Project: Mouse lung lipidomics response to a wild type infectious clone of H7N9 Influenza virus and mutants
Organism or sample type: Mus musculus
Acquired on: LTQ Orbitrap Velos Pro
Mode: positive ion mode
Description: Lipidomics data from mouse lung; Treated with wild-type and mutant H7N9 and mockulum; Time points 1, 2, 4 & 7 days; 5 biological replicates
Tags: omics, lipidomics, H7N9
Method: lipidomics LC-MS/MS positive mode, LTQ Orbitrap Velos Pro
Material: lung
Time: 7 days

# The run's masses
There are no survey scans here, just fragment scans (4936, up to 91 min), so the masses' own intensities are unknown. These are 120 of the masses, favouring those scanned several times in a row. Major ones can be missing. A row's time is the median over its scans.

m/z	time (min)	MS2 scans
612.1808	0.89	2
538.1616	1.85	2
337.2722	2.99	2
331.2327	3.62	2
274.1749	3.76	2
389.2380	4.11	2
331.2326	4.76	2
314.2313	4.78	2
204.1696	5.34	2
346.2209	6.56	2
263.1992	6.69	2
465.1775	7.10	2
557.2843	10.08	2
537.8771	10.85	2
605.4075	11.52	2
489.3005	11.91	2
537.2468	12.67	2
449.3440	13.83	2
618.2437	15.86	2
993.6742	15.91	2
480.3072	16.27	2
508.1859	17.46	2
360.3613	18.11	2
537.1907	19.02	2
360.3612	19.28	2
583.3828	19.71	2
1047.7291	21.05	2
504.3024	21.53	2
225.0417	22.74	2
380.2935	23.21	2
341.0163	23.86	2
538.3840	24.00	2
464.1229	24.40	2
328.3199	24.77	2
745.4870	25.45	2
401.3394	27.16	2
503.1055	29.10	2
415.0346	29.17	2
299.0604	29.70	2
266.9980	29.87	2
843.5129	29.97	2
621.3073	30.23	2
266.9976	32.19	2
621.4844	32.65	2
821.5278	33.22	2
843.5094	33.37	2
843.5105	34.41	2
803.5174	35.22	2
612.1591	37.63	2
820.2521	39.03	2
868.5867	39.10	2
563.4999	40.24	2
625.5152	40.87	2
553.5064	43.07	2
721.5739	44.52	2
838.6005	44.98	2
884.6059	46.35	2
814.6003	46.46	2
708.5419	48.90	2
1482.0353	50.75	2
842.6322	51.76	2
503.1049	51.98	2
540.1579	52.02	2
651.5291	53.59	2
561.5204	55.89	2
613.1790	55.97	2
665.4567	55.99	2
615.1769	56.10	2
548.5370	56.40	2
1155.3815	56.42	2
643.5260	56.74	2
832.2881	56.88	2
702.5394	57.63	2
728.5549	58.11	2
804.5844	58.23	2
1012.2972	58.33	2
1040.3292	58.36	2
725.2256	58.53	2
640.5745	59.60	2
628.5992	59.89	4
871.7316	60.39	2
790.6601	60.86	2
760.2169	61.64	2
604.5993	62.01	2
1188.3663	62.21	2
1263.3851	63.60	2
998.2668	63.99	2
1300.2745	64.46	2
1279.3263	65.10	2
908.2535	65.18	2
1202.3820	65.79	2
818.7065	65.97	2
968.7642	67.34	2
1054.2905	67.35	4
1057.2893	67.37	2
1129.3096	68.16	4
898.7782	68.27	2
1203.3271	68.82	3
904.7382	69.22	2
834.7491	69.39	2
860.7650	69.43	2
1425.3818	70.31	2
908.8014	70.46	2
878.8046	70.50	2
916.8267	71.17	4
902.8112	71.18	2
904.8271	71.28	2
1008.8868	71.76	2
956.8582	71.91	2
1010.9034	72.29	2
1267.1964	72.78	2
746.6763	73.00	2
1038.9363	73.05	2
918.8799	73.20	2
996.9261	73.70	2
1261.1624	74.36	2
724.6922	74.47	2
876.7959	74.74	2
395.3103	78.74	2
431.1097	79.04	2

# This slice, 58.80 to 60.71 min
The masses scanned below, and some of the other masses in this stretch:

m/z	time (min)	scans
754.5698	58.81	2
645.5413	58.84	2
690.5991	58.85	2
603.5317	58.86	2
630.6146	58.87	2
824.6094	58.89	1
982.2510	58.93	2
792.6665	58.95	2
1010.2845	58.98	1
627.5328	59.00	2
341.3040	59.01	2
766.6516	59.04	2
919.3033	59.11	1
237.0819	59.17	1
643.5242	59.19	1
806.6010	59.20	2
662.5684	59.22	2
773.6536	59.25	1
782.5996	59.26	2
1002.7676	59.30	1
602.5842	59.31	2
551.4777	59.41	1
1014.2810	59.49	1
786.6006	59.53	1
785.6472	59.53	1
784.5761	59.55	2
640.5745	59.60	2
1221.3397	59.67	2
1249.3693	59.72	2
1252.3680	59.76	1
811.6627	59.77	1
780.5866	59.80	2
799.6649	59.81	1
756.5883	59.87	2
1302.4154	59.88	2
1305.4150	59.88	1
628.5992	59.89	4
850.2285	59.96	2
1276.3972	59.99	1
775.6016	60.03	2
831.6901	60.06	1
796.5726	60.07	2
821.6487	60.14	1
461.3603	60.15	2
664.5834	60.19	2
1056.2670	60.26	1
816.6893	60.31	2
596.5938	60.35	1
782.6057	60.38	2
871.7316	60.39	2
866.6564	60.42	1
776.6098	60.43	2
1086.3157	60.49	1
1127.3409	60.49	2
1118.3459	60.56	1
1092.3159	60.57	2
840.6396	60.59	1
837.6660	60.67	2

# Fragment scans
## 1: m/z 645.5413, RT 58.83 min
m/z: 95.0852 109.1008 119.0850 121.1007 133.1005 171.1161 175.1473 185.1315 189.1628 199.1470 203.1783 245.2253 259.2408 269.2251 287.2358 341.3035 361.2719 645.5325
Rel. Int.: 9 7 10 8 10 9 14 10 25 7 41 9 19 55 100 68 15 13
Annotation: Likely formula C41H72O5 ([M+H]+, ion C41H73O5+).
Peak formulas, by exact mass: 95.0852 C7H11+; 109.1008 C8H13+; 119.0850 C9H11+; 121.1007 C9H13+; 133.1005 C10H13+; 171.1161 C13H15+; 175.1473 C13H19+; 185.1315 C14H17+; 189.1628 C14H21+; 199.1470 C15H19+; 203.1783 C15H23+; 245.2253 C18H29+; 259.2408 C19H31+; 269.2251 C20H29+; 287.2358 C20H31O+; 341.3035 C21H41O3+; 361.2719 C23H37O3+

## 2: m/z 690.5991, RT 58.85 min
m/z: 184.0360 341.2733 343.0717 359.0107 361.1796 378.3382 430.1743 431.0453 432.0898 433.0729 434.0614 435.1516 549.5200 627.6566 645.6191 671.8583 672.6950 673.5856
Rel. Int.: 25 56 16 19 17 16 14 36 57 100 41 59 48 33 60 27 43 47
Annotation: Ion formula probably C43H80NO5+. Some main peaks are unassigned, so the spectrum may be mixed.

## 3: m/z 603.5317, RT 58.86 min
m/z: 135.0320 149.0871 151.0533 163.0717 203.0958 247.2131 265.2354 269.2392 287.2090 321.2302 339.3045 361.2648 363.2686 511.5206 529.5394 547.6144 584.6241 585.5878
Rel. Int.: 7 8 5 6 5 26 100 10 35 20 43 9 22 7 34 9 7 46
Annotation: Ion formula probably C39H71O4+. Some main peaks are unassigned, so the spectrum may be mixed.

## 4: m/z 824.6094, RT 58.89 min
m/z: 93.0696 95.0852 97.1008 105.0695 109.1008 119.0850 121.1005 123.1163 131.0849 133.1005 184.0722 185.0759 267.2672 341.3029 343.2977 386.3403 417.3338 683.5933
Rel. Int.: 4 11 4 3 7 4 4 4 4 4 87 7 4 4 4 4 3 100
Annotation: Ion formula C47H87NO8P+; adduct and structure open.
Peak formulas, by exact mass: 95.0852 C7H11+; 97.1008 C7H13+; 109.1008 C8H13+; 184.0722 C5H15NO4P+; 341.3029 C21H41O3+; 386.3403 C26H44NO+; 683.5933 C45H79O4+

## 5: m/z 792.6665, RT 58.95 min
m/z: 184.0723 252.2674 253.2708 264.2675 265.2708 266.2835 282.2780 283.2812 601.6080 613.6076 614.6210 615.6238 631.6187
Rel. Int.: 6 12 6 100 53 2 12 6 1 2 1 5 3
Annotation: Likely formula C48H91NO8 ([M+H-H2O]+, ion C48H90NO7+).
Peak formulas, by exact mass: 252.2674 C17H34N+; 264.2675 C18H34N+; 282.2780 C18H36NO+

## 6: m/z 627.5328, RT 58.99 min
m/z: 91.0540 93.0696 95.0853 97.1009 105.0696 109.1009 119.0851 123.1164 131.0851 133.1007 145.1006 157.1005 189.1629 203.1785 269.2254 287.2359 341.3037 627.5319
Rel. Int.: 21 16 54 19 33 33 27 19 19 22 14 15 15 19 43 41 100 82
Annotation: Likely formula C41H72O5 ([M+H-H2O]+, ion C41H71O4+).
Peak formulas, by exact mass: 91.0540 C7H7+; 93.0696 C7H9+; 95.0853 C7H11+; 97.1009 C7H13+; 105.0696 C8H9+; 109.1009 C8H13+; 119.0851 C9H11+; 123.1164 C9H15+; 131.0851 C10H11+; 133.1007 C10H13+; 145.1006 C11H13+; 157.1005 C12H13+; 189.1629 C14H21+; 203.1785 C15H23+; 269.2254 C20H29+; 287.2359 C20H31O+; 341.3037 C21H41O3+; 627.5319 C41H71O4+ precursor

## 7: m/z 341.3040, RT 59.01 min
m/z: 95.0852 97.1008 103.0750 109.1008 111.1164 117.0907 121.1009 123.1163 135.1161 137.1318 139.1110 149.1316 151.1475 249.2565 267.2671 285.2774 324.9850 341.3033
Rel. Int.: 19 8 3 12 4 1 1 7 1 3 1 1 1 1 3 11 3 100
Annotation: Probably MG 18:0, C21H42O4, as [M+H-H2O]+.
Peak formulas, by exact mass: 95.0852 C7H11+; 97.1008 C7H13+; 103.0750 C5H11O2+; 109.1008 C8H13+; 111.1164 C8H15+; 117.0907 C6H13O2+; 121.1009 C9H13+; 123.1163 C9H15+; 135.1161 C10H15+; 137.1318 C10H17+; 151.1475 C11H19+; 249.2565 C18H33+ (loss of C3H8O3); 267.2671 C18H35O+ (loss of C3H6O2); 285.2774 C18H37O2+ (loss of C3H4O); 341.3033 C21H41O3+ precursor

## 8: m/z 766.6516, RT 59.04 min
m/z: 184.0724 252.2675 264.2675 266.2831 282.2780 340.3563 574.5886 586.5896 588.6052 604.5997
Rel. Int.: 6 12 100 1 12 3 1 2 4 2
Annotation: Likely formula C46H89NO8 ([M+H-H2O]+, ion C46H88NO7+).
Peak formulas, by exact mass: 252.2675 C17H34N+; 264.2675 C18H34N+; 282.2780 C18H36NO+; 588.6052 C40H78NO+

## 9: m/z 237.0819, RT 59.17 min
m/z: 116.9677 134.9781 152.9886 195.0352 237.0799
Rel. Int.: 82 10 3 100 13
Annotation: Reads as inorganic or metal-containing ion.

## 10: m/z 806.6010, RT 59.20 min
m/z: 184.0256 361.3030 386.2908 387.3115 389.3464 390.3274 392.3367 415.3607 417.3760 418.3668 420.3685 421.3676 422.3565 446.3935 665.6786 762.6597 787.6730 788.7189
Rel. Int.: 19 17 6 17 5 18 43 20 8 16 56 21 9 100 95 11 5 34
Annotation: Ion formula probably C47H85NO7P+. A better scan would help confirm this.

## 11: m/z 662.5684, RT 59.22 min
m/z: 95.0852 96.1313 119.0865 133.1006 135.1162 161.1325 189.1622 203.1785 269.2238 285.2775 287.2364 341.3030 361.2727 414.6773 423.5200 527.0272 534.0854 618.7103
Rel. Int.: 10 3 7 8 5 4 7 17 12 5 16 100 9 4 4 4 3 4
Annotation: Likely formula C41H72O5 ([M+NH4]+, ion C41H76NO5+).
Peak formulas, by exact mass: 95.0852 C7H11+; 133.1006 C10H13+; 135.1162 C10H15+; 161.1325 C12H17+; 189.1622 C14H21+; 203.1785 C15H23+; 285.2775 C18H37O2+; 287.2364 C20H31O+; 341.3030 C21H41O3+; 361.2727 C23H37O3+

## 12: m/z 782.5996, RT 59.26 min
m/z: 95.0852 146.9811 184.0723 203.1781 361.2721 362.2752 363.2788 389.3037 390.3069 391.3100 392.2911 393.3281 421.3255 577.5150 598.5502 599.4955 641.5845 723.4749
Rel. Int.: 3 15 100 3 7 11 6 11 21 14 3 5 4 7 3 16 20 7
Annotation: Ion formula probably C45H85NO7P+. Class: Glycerophospholipids.
Peak formulas, by exact mass: 184.0723 C5H15NO4P+; 361.2721 C23H37O3+; 389.3037 C25H41O3+; 577.5150 C37H69O4+; 641.5845 C43H77O3+

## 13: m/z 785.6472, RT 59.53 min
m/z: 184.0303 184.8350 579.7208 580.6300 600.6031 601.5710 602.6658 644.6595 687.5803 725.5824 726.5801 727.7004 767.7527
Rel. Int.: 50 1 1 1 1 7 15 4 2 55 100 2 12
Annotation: Ion formula probably C45H90N2O6P+.
Peak formulas, by exact mass: 601.5710 C44H73+; 725.5824 C43H82O6P+ (loss of C2H8N2); 726.5801 C42H81NO6P+ (loss of C3H9N)

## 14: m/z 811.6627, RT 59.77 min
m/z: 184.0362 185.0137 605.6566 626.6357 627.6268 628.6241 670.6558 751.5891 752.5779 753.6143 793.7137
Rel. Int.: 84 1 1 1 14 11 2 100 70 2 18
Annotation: Ion formula probably C47H92N2O6P+. Another ion of the same compound would help confirm this.

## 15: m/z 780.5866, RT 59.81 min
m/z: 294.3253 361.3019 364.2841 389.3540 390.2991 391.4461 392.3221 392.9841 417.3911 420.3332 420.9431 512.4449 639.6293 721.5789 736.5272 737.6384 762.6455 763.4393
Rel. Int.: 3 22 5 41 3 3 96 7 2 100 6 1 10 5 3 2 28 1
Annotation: Ion formula probably C45H83NO7P+. Class: Glycerophospholipids.
Peak formulas, by exact mass: 364.2841 C22H38NO3+

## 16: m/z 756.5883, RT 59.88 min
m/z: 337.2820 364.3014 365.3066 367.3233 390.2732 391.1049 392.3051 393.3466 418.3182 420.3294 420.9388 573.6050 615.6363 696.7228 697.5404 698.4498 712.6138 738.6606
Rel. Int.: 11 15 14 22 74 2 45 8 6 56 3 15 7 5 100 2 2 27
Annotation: Ion formula probably C43H83NO7P+. A better scan would help confirm this.
Peak formulas, by exact mass: 365.3066 C26H39N+•; 367.3233 C26H41N+•; 390.2732 C24H38O4+•; 393.3466 C22H50O3P+; 697.5404 C40H76NO6P+•

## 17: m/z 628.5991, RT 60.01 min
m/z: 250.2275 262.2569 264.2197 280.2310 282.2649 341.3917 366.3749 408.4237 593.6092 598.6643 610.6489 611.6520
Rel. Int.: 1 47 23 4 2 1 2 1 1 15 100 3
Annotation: Ion formula C42H78NO2+; adduct and structure open. A better scan would help confirm this. Some main peaks are unassigned, so the spectrum may be mixed.

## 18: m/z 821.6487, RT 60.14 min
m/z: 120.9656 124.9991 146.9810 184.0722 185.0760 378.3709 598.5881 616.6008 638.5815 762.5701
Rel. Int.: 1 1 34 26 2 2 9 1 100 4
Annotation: Likely formula C46H91N2O6P ([M+Na]+, ion C46H91N2NaO6P+).
Peak formulas, by exact mass: 146.9810 C2H5NaO4P+

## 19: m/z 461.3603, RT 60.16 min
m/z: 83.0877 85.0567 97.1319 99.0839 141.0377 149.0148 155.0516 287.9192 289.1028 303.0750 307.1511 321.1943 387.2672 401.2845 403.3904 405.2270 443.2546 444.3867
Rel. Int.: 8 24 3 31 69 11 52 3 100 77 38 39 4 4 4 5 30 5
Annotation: Ion formula C29H49O4+; adduct and structure open. A better scan would help confirm this. Some main peaks are unassigned, so the spectrum may be mixed.

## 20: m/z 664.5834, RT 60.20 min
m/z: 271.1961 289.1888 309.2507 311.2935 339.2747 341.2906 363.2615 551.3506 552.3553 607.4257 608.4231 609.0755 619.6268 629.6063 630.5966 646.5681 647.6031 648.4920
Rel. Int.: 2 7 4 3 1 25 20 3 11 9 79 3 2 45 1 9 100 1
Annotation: Reads as inorganic or metal-containing ion.

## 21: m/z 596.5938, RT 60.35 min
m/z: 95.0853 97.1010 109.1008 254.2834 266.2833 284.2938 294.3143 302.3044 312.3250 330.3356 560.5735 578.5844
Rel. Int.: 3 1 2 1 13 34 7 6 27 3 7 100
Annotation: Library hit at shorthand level: Cer 38:0;O2 | C38H77NO3 | [M+H]+. Sum composition; the individual chains are not resolved.
Peak formulas, by exact mass: 95.0853 C7H11+; 97.1010 C7H13+; 109.1008 C8H13+; 266.2833 C18H36N+; 284.2938 C18H38NO+; 294.3143 C20H40N+; 302.3044 C18H40NO2+; 312.3250 C20H42NO+; 330.3356 C20H44NO2+; 560.5735 C38H74NO+ (loss of 2 H2O); 578.5844 C38H76NO2+ (loss of H2O)

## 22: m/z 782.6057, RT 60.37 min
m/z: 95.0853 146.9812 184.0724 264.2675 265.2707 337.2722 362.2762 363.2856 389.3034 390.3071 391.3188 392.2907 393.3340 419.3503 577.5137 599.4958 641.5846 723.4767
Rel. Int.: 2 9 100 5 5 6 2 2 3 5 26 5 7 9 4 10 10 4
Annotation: Ion formula probably C45H85NO7P+. A better scan would help confirm this.
Peak formulas, by exact mass: 184.0724 C5H15NO4P+; 264.2675 C18H34N+; 337.2722 C21H37O3+; 391.3188 C25H43O3+; 392.2907 C20H43NO4P+; 393.3340 C25H45O3+; 419.3503 C27H47O3+; 641.5846 C43H77O3+

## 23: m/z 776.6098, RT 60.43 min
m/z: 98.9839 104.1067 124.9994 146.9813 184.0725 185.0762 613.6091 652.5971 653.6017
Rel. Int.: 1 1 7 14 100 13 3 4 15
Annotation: Lipid PC 35:0 (C43H86NO8P, [M+H]+); chains and positions are not fixed.
Peak formulas, by exact mass: 124.9994 C2H6O4P+; 184.0725 C5H15NO4P+

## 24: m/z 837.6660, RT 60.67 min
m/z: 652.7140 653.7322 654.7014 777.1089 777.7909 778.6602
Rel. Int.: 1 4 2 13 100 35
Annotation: Ion formula probably C47H93N2NaO6P+. What was isolated is the M+2 isotope of that ion.

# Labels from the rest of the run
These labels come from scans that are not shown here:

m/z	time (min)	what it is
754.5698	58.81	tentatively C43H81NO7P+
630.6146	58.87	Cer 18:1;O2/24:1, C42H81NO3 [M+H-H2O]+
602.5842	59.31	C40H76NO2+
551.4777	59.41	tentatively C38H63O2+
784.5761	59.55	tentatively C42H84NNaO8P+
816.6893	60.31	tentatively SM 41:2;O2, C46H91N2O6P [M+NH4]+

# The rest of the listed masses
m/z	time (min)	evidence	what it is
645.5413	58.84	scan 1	probably C41H72O5 [M+H]+
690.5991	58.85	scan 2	tentatively C43H80NO5+ (the spectrum may be mixed)
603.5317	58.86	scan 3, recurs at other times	tentatively C39H71O4+ (the spectrum may be mixed) (perhaps background, or a peak's tail)
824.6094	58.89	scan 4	C47H87NO8P+
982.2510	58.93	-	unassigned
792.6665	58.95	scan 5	probably C48H91NO8 [M+H-H2O]+
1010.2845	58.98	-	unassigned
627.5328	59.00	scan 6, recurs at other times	probably C41H72O5 [M+H-H2O]+ (perhaps background, or a peak's tail)
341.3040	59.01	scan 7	likely MG 18:0, C21H42O4 [M+H-H2O]+
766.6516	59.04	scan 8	probably C46H89NO8 [M+H-H2O]+
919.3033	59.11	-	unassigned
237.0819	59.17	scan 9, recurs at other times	probably an inorganic or metal-containing ion (perhaps background, or a peak's tail)
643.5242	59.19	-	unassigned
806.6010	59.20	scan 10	tentatively C47H85NO7P+
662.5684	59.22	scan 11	probably C41H72O5 [M+NH4]+
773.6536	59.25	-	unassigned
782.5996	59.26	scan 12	tentatively C45H85NO7P+
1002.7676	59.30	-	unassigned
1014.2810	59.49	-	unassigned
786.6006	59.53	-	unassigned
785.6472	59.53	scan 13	tentatively C45H90N2O6P+
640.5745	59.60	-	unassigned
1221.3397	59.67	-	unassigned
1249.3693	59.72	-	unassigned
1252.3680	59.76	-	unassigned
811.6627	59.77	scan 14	tentatively C47H92N2O6P+
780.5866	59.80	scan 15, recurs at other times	tentatively C45H83NO7P+ (perhaps background, or a peak's tail)
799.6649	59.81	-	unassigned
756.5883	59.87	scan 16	tentatively C43H83NO7P+
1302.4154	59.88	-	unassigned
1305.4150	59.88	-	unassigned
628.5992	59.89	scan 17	probably C42H78NO2+ (the spectrum may be mixed)
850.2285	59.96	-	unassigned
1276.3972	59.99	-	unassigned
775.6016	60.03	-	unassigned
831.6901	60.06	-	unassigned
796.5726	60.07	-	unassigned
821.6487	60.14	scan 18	probably C46H91N2O6P [M+Na]+
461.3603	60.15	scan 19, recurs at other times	probably C29H49O4+ (the spectrum may be mixed) (perhaps background, or a peak's tail)
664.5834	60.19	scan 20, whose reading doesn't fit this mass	unassigned
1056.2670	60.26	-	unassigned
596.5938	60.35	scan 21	putatively Cer 38:0;O2, C38H77NO3 [M+H]+
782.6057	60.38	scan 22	tentatively C45H85NO7P+
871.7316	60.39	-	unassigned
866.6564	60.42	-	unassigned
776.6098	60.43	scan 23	PC 35:0, C43H86NO8P [M+H]+
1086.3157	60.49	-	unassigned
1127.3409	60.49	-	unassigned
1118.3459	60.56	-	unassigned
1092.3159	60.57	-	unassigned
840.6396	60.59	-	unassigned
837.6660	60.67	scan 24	perhaps an isotope peak of C47H93N2NaO6P+